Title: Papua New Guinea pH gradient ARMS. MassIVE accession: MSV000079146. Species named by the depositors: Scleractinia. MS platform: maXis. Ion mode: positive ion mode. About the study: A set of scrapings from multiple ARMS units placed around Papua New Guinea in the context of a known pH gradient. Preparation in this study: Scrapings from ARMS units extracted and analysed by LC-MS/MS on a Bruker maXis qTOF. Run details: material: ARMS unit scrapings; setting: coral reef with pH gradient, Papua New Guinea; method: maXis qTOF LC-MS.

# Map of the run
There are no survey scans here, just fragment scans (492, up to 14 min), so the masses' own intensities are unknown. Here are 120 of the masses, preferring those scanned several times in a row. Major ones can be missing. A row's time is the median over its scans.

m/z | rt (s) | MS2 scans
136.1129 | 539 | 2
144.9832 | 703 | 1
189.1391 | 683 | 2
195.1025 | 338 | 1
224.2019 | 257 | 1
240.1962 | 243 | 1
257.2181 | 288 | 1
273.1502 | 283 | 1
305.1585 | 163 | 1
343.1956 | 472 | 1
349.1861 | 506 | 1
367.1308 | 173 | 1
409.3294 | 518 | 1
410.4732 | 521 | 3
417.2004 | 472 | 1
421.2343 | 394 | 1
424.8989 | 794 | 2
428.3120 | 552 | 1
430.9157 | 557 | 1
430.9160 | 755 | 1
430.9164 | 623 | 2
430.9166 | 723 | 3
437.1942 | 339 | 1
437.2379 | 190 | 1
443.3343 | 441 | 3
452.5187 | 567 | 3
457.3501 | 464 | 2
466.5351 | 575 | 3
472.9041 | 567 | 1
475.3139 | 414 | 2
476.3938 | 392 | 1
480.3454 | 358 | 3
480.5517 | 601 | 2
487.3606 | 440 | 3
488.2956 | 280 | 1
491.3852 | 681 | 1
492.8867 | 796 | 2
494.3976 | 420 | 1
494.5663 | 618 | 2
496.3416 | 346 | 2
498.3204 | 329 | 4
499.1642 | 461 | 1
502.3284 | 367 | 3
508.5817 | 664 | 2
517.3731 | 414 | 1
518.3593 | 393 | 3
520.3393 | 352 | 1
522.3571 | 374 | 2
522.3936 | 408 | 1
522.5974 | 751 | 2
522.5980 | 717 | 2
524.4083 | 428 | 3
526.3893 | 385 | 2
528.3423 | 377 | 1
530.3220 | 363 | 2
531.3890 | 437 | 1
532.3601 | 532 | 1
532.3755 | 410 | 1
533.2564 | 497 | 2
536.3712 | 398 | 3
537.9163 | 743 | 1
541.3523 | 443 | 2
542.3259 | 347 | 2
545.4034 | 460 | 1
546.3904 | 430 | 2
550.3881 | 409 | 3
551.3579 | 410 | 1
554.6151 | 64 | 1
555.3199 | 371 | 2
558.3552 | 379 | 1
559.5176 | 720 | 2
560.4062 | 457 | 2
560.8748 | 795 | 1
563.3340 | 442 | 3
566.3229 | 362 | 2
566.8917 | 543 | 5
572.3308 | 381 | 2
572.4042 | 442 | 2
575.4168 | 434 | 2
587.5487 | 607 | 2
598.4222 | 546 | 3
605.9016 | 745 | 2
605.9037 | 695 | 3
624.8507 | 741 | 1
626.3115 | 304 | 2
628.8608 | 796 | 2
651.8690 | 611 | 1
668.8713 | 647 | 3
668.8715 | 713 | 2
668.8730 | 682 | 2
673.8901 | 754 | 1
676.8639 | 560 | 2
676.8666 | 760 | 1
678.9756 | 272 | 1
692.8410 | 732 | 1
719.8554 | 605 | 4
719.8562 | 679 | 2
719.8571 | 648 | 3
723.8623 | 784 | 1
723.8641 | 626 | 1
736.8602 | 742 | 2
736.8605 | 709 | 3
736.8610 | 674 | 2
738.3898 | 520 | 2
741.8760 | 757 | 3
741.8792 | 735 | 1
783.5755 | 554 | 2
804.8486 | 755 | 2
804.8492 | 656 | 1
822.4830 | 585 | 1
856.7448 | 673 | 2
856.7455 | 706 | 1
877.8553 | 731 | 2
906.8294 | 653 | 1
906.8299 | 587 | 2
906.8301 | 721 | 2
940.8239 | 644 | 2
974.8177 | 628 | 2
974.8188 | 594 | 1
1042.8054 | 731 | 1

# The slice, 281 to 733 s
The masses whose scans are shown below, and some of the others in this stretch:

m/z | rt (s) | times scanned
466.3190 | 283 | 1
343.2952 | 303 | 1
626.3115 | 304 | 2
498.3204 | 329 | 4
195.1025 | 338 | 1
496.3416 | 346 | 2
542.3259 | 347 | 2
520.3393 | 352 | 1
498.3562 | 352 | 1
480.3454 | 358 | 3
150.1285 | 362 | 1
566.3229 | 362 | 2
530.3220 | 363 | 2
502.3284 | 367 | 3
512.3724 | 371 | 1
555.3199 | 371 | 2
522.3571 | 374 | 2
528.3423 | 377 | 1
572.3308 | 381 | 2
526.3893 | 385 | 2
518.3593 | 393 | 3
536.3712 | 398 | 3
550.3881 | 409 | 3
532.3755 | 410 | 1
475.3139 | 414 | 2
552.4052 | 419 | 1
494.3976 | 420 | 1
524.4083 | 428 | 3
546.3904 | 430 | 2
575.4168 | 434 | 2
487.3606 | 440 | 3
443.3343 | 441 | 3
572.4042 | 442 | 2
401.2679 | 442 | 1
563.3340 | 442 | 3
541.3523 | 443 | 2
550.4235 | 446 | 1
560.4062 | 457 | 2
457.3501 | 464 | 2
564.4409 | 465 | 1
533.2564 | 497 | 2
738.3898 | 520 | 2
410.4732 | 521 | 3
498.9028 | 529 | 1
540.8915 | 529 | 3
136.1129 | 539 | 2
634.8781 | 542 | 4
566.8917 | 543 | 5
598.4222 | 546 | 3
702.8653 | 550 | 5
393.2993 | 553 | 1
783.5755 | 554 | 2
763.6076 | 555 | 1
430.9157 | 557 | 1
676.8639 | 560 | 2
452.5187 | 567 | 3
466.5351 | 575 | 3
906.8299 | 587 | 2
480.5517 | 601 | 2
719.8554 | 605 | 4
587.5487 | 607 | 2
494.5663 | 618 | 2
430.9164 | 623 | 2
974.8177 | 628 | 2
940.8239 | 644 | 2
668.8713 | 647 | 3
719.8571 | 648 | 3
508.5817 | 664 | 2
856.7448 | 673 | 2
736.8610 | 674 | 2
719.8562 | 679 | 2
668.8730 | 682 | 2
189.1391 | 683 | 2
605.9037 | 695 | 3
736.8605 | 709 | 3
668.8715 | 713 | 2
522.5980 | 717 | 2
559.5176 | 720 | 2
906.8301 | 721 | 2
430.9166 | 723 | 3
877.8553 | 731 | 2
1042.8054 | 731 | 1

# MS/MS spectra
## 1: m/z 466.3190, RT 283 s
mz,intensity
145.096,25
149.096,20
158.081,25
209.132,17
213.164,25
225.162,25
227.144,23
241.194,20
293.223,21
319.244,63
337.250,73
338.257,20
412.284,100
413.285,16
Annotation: [M+H]+ of C26H43NO6: glycocholic acid, CC(CCC(=O)NCC(=O)O)C1CCC2C3C(O)CC4CC(O)CCC4(C)C3CC(O)C12C, or an isomer much like it. Class: Steroids and steroid derivatives.
Ranked candidates for C26H43NO6 [M+H]+: 0.44 glycocholic acid, CC(CCC(=O)NCC(=O)O)C1CCC2C3C(O)CC4CC(O)CCC4(C)C3CC(O)C12C; 0.13 CC(CCC(=O)NCC(=O)O)C1CCC2C3(O)CCC4CC(O)CCC4(C)C3CC(O)C12C; 0.05 CC(CCC(=O)NCC(=O)O)C1CCC2C3CC(O)C4CC(O)CCC4(C)C3CC(O)C12C; 0.38 something else
Peaks: 149.096 C10H13O+; 158.081 C7H12NO3+; 209.132 C16H17+; 213.164 C16H21+; 225.162 C17H21+; 227.144 C16H19O+; 241.194 C18H25+; 337.250 C24H33O+; 412.284 C26H38NO3+ loss of 3 H2O

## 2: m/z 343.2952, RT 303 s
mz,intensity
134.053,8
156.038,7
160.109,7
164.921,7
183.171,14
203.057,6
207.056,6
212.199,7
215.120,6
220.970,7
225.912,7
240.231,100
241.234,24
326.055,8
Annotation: Ion formula C19H39N2O3+; adduct and structure open. Class: Carboxylic acids and derivatives.
Peaks: 212.199 C13H26NO+; 240.231 C15H30NO+

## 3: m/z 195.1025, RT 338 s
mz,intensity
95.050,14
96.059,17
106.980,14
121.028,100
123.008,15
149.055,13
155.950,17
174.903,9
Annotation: Likely formula C11H14O3 ([M+H]+, ion C11H15O3+).
Ranked candidates for C11H14O3 [M+H]+: 0.32 Isobutyl salicylate, CC(C)COC(=O)c1ccccc1O; 0.05 Butyl paraben, CCCCOC(=O)c1ccc(O)cc1; 0.04 Butyl salicylate, CCCCOC(=O)c1ccccc1O; 0.59 something else
Peaks: 95.050 C6H7O+; 121.028 C7H5O2+ loss of C4H10O

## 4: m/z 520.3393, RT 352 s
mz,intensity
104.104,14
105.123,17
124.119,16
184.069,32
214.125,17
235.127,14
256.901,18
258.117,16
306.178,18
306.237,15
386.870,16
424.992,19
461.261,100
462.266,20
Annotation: Tentative composition C26H51NO7P+. A better scan would help confirm this.

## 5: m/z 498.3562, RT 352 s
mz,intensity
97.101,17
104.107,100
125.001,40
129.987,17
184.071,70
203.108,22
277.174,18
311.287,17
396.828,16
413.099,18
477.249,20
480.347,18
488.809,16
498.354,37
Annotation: Ion formula C24H53NO7P+; adduct and structure open. Class: Glycerophospholipids.
Ranked candidates for C24H52NO7P [M+H]+: 0.07 1-O-(1-hydroxyhexadecyl)-glycero-3-phosphocholine, CCCCCCCCCCCCCCCC(O)OCC(O)COP(=O)([O-])OCC[N+](C)(C)C; 0.05 CCCCCCCCCCCCCCCCOOCC(O)COP(=O)([O-])OCC[N+](C)(C)C; 0.88 something else
Peaks: 97.101 C7H13+; 104.107 C5H14NO+; 125.001 C2H6O4P+; 184.071 C5H15NO4P+; 203.108 C13H15O2+; 480.347 C24H51NO6P+ loss of H2O; 498.354 C24H53NO7P+ precursor

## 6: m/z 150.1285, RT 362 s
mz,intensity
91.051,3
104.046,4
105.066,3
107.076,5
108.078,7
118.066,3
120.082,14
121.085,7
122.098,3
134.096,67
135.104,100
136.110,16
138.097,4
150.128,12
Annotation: Tentative composition C10H16N+. A better scan would help confirm this.
Peaks: 120.082 C8H10N+ loss of C2H6; 134.096 C9H12N+ loss of CH4; 150.128 C10H16N+ precursor

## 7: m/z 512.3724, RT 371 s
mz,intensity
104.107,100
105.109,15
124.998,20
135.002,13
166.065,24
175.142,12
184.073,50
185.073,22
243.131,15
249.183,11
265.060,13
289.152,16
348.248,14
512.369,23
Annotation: Likely formula C25H54NO7P ([M+H]+, ion C25H55NO7P+). Class: Glycerophospholipids.
Ranked candidates for C25H54NO7P [M+H]+: 0.44 1-O-(2-methoxyhexadecyl)-glycerol-3-phosphocholine, CCCCCCCCCCCCCCC(COCC(O)COP(=O)([O-])OCC[N+](C)(C)C)OC; 0.13 CCCCCCCCCCCCCCCC(C)(O)OCC(O)COP(=O)([O-])OCC[N+](C)(C)C; 0.04 CCCCCCCCCCCCCCC(O)COCC(COP(=O)([O-])OCC[N+](C)(C)C)OC; 0.03 CCCCCCCCCCCCCCCCCOCC(COP(=O)([O-])OCC[N+](C)(C)C)OO; 0.36 something else
Peaks: 104.107 C5H14NO+; 124.998 C2H6O4P+; 249.183 C16H25O2+; 512.369 C25H55NO7P+ precursor

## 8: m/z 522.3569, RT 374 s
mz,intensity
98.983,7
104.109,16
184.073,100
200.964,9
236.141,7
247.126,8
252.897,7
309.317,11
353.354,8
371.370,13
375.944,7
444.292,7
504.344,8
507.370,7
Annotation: Ion formula C26H53NO7P+; adduct and structure open. Class: Glycerophospholipids.
Peaks: 98.983 H4O4P+; 184.073 C5H15NO4P+; 309.317 C21H41O+; 504.344 C26H51NO6P+ loss of H2O

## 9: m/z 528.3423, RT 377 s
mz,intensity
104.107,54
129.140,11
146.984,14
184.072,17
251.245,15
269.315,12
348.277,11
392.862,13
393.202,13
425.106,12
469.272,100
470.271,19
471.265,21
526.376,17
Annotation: Ion formula C26H52NNaO6P+; adduct and structure open.
Peaks: 104.107 C5H14NO+; 146.984 C4H4O4P+; 469.272 C23H43NaO6P+ loss of C3H9N

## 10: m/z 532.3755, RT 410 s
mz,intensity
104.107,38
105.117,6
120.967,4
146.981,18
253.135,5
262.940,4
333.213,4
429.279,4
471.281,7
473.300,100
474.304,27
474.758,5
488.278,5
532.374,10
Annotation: Probably LPC O-18:0, C26H56NO6P, as [M+Na]+.
Peaks: 104.107 C5H14NO+; 120.967 C2H2O4P+; 146.981 C2H5NaO4P+; 333.213 C15H35NaO4P+; 473.300 C23H47NaO6P+ loss of C3H9N; 532.374 C26H56NNaO6P+ precursor

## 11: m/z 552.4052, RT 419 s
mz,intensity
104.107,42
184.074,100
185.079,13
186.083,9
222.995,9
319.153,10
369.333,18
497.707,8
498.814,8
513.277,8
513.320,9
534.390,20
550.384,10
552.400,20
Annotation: A weak lead: LPC 20:0, C28H58NO7P, [M+H]+.
Peaks: 104.107 C5H14NO+; 369.333 C23H45O3+; 534.390 C28H57NO6P+ loss of H2O; 552.400 C28H59NO7P+ precursor

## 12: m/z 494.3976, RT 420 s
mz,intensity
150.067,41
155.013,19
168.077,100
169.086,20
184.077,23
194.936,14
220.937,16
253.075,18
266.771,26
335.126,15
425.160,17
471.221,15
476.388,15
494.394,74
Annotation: Tentative composition C26H57NO5P+. A better scan would help confirm this.

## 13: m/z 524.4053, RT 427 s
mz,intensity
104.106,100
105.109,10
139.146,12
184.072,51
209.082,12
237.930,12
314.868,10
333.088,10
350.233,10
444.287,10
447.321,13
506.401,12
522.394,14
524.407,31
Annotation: A weak lead: LPC O-19:0, C27H58NO6P, [M+H]+.
Peaks: 104.106 C5H14NO+; 139.146 C10H19+; 184.072 C5H15NO4P+; 447.321 C24H48O5P+; 524.407 C27H59NO6P+ precursor

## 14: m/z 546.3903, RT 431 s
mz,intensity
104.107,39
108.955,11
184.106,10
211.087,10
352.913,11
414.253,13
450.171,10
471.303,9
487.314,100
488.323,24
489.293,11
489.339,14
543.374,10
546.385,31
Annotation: Appears at about the same time as scan 13, and together they fit one molecule, C27H58NO6P, as [M+H]+ there and [M+Na]+ here. So this ion is probably C27H58NNaO6P+.
Ranked candidates for C27H58NO6P [M+Na]+: 0.49 Edelfosine, CCCCCCCCCCCCCCCCCCOCC(COP(=O)([O-])OCC[N+](C)(C)C)OC; 0.06 PC(O-1:0/O-18:0), CCCCCCCCCCCCCCCCCCOC(COC)COP(=O)([O-])OCC[N+](C)(C)C; 0.45 something else
Peaks: 104.107 C5H14NO+; 487.314 C24H49NaO6P+ loss of C3H9N; 546.385 C27H58NNaO6P+ precursor

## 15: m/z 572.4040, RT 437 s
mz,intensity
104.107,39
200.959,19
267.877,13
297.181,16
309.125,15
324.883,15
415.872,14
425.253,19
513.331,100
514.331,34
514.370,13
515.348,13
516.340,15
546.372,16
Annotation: Tentative composition C29H60NNaO6P+.

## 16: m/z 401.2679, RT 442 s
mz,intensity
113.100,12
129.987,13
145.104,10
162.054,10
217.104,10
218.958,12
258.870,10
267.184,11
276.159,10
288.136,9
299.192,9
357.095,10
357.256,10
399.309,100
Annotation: Tentative composition C23H38NaO4+. Another ion of the same compound would help confirm this. Some main peaks are unassigned, so the spectrum may be mixed.

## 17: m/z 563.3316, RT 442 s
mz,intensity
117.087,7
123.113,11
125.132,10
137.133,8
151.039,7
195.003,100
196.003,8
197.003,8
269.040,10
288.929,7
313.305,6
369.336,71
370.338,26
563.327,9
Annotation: A weak lead: LPG 20:0, C26H53O9P, [M+Na]+.
Peaks: 125.132 C9H17+; 137.133 C10H17+; 151.039 C8H7O3+; 369.336 C23H45O3+; 563.327 C26H53NaO9P+ precursor

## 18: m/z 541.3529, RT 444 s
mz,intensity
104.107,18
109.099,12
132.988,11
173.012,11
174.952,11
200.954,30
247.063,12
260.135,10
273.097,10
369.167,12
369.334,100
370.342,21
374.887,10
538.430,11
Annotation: Elutes with scan 17, and together they fit one molecule, C26H53O9P, as [M+Na]+ there and [M+H]+ here. That would make the ion C26H54O9P+.

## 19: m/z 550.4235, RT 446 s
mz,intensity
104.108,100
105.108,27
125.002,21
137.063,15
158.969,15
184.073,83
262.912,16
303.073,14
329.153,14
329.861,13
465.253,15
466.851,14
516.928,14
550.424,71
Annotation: Tentative composition C29H61NO6P+.
Peaks: 104.108 C5H14NO+; 550.424 C29H61NO6P+ precursor

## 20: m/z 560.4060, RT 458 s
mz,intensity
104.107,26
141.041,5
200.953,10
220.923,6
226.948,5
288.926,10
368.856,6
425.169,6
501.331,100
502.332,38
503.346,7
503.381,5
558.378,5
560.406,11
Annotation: A weak lead: LPC O-20:0, C28H60NO6P, [M+Na]+.
Peaks: 104.107 C5H14NO+; 501.331 C25H51NaO6P+ loss of C3H9N; 503.346 C25H53NaO6P+ loss of C3H7N; 560.406 C28H60NNaO6P+ precursor

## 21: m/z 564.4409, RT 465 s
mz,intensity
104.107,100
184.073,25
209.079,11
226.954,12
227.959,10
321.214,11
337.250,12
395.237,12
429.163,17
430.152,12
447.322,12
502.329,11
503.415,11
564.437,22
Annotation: A weak lead: LPC O-22:1, C30H62NO6P, [M+H]+. A better scan would help confirm this.
Peaks: 104.107 C5H14NO+; 337.250 C17H38O4P+; 447.322 C24H48O5P+; 564.437 C30H63NO6P+ precursor

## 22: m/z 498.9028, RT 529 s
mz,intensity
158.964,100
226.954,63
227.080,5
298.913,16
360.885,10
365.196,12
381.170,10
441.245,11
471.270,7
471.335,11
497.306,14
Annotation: Likely salt cluster ion. A better scan would help confirm this.

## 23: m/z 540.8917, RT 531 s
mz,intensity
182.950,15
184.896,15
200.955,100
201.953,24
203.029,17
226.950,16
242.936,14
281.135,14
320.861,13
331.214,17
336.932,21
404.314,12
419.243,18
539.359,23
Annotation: Likely inorganic or metal-containing ion. A better scan would help confirm this.

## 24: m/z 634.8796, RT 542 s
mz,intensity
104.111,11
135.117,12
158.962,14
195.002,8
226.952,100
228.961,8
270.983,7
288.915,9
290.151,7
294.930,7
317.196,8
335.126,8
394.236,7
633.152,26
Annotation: Likely salt cluster ion. A better scan would help confirm this.

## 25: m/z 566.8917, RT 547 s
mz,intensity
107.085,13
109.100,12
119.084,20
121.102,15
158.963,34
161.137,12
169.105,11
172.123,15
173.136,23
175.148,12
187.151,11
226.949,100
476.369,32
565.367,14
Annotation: Likely salt cluster ion. A better scan would help confirm this.

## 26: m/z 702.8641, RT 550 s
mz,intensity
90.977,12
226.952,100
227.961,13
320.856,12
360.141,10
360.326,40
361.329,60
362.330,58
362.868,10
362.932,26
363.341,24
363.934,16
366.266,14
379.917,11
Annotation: Likely salt cluster ion. A better scan would help confirm this.

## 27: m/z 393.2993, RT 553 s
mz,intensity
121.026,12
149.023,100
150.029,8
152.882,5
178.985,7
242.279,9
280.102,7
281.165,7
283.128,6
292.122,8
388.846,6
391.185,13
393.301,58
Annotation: Tentative composition C22H42NaO4+. A better scan would help confirm this.

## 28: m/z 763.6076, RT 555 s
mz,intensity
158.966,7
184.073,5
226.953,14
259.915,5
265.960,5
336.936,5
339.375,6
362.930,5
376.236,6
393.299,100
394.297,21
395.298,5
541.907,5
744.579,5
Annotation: Ion formula C44H84NaO8+; adduct and structure open. A better scan would help confirm this.

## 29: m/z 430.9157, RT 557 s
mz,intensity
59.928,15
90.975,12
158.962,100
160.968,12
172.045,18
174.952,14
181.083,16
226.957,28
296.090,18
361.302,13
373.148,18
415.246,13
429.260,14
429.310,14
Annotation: Likely salt cluster ion. A better scan would help confirm this.

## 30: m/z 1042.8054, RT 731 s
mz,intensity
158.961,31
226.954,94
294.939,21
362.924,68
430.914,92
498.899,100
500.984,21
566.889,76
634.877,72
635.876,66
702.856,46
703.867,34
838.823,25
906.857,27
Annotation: Tentative composition C64H109NNaO8+. Another ion of the same compound would help confirm this. Some main peaks are unassigned, so the spectrum may be mixed.

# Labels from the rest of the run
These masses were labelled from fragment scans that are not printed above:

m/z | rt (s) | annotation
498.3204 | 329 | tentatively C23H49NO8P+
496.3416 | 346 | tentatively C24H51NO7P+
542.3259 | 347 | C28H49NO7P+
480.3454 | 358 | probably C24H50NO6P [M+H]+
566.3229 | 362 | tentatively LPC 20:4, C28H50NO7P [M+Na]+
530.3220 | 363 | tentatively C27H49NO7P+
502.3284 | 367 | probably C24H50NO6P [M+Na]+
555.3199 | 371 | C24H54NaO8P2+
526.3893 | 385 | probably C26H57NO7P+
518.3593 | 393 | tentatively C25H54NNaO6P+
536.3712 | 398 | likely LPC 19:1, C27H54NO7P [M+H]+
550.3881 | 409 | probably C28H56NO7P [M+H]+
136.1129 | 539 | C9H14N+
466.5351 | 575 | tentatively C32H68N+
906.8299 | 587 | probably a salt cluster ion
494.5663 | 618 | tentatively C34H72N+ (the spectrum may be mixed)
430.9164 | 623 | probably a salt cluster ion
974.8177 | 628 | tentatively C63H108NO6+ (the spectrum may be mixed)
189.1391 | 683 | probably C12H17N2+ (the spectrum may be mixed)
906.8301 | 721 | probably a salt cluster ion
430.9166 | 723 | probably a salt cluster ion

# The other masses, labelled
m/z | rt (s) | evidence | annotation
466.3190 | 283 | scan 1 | glycocholic acid or an isomer, C26H43NO6 [M+H]+
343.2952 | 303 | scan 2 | C19H39N2O3+
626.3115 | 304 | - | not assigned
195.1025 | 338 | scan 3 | probably C11H14O3 [M+H]+
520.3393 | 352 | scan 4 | tentatively C26H51NO7P+
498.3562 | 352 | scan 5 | C24H53NO7P+
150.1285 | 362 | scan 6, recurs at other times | tentatively C10H16N+ (perhaps background, or a peak's tail)
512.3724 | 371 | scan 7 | probably C25H54NO7P [M+H]+
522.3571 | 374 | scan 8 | C26H53NO7P+
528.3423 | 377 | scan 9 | C26H52NNaO6P+
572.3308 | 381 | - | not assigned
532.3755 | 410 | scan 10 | likely LPC O-18:0, C26H56NO6P [M+Na]+
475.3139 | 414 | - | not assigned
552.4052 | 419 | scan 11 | tentatively LPC 20:0, C28H58NO7P [M+H]+
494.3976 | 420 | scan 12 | tentatively C26H57NO5P+
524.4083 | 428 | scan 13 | tentatively LPC O-19:0, C27H58NO6P [M+H]+
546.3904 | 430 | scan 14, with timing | probably [M+Na]+ of the molecule that gives 524.4083 (tentatively LPC O-19:0)
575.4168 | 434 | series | probably an ethoxylated polymer, one of a series with steps of C2H4O
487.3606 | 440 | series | probably an ethoxylated polymer, one of a series with steps of C2H4O
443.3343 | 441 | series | probably an ethoxylated polymer, one of a series with steps of C2H4O
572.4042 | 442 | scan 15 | tentatively C29H60NNaO6P+
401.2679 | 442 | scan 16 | tentatively C23H38NaO4+ (the spectrum may be mixed)
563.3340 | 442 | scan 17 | tentatively LPG 20:0, C26H53O9P [M+Na]+
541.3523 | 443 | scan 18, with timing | probably [M+H]+ of the molecule that gives 563.3340 (tentatively LPG 20:0)
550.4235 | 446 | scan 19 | tentatively C29H61NO6P+
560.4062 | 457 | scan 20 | tentatively LPC O-20:0, C28H60NO6P [M+Na]+
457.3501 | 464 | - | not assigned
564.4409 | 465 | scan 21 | tentatively LPC O-22:1, C30H62NO6P [M+H]+
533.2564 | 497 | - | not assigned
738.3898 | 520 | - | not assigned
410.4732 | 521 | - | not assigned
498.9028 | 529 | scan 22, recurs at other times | probably a salt cluster ion (perhaps background, or a peak's tail)
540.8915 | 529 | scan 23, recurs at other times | probably an inorganic or metal-containing ion (perhaps background, or a peak's tail)
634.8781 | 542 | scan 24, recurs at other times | probably a salt cluster ion (perhaps background, or a peak's tail)
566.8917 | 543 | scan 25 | probably a salt cluster ion
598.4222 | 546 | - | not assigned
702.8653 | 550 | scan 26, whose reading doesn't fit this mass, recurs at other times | not assigned (perhaps background, or a peak's tail)
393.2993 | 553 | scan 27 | tentatively C22H42NaO4+
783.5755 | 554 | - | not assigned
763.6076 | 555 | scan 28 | probably C44H84NaO8+
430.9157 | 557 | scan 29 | probably a salt cluster ion
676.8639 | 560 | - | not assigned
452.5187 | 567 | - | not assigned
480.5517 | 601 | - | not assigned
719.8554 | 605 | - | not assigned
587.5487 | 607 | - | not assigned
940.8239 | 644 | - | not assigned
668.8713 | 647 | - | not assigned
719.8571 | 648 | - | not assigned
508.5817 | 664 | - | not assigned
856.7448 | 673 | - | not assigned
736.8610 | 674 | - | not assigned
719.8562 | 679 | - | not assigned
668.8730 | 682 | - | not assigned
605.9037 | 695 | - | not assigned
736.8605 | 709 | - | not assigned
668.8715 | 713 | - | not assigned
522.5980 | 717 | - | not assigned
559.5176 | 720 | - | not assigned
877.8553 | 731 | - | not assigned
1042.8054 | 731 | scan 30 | tentatively C64H109NNaO8+ (the spectrum may be mixed)

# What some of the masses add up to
- At 428 s, 2 masses probably come from one molecule, tentatively LPC O-19:0 (C27H58NO6P): 524.4083 [M+H]+ and 546.3904 [M+Na]+.
- At 442 s, 2 masses probably come from one molecule, tentatively LPG 20:0 (C26H53O9P): 563.3340 [M+Na]+ and 541.3523 [M+H]+.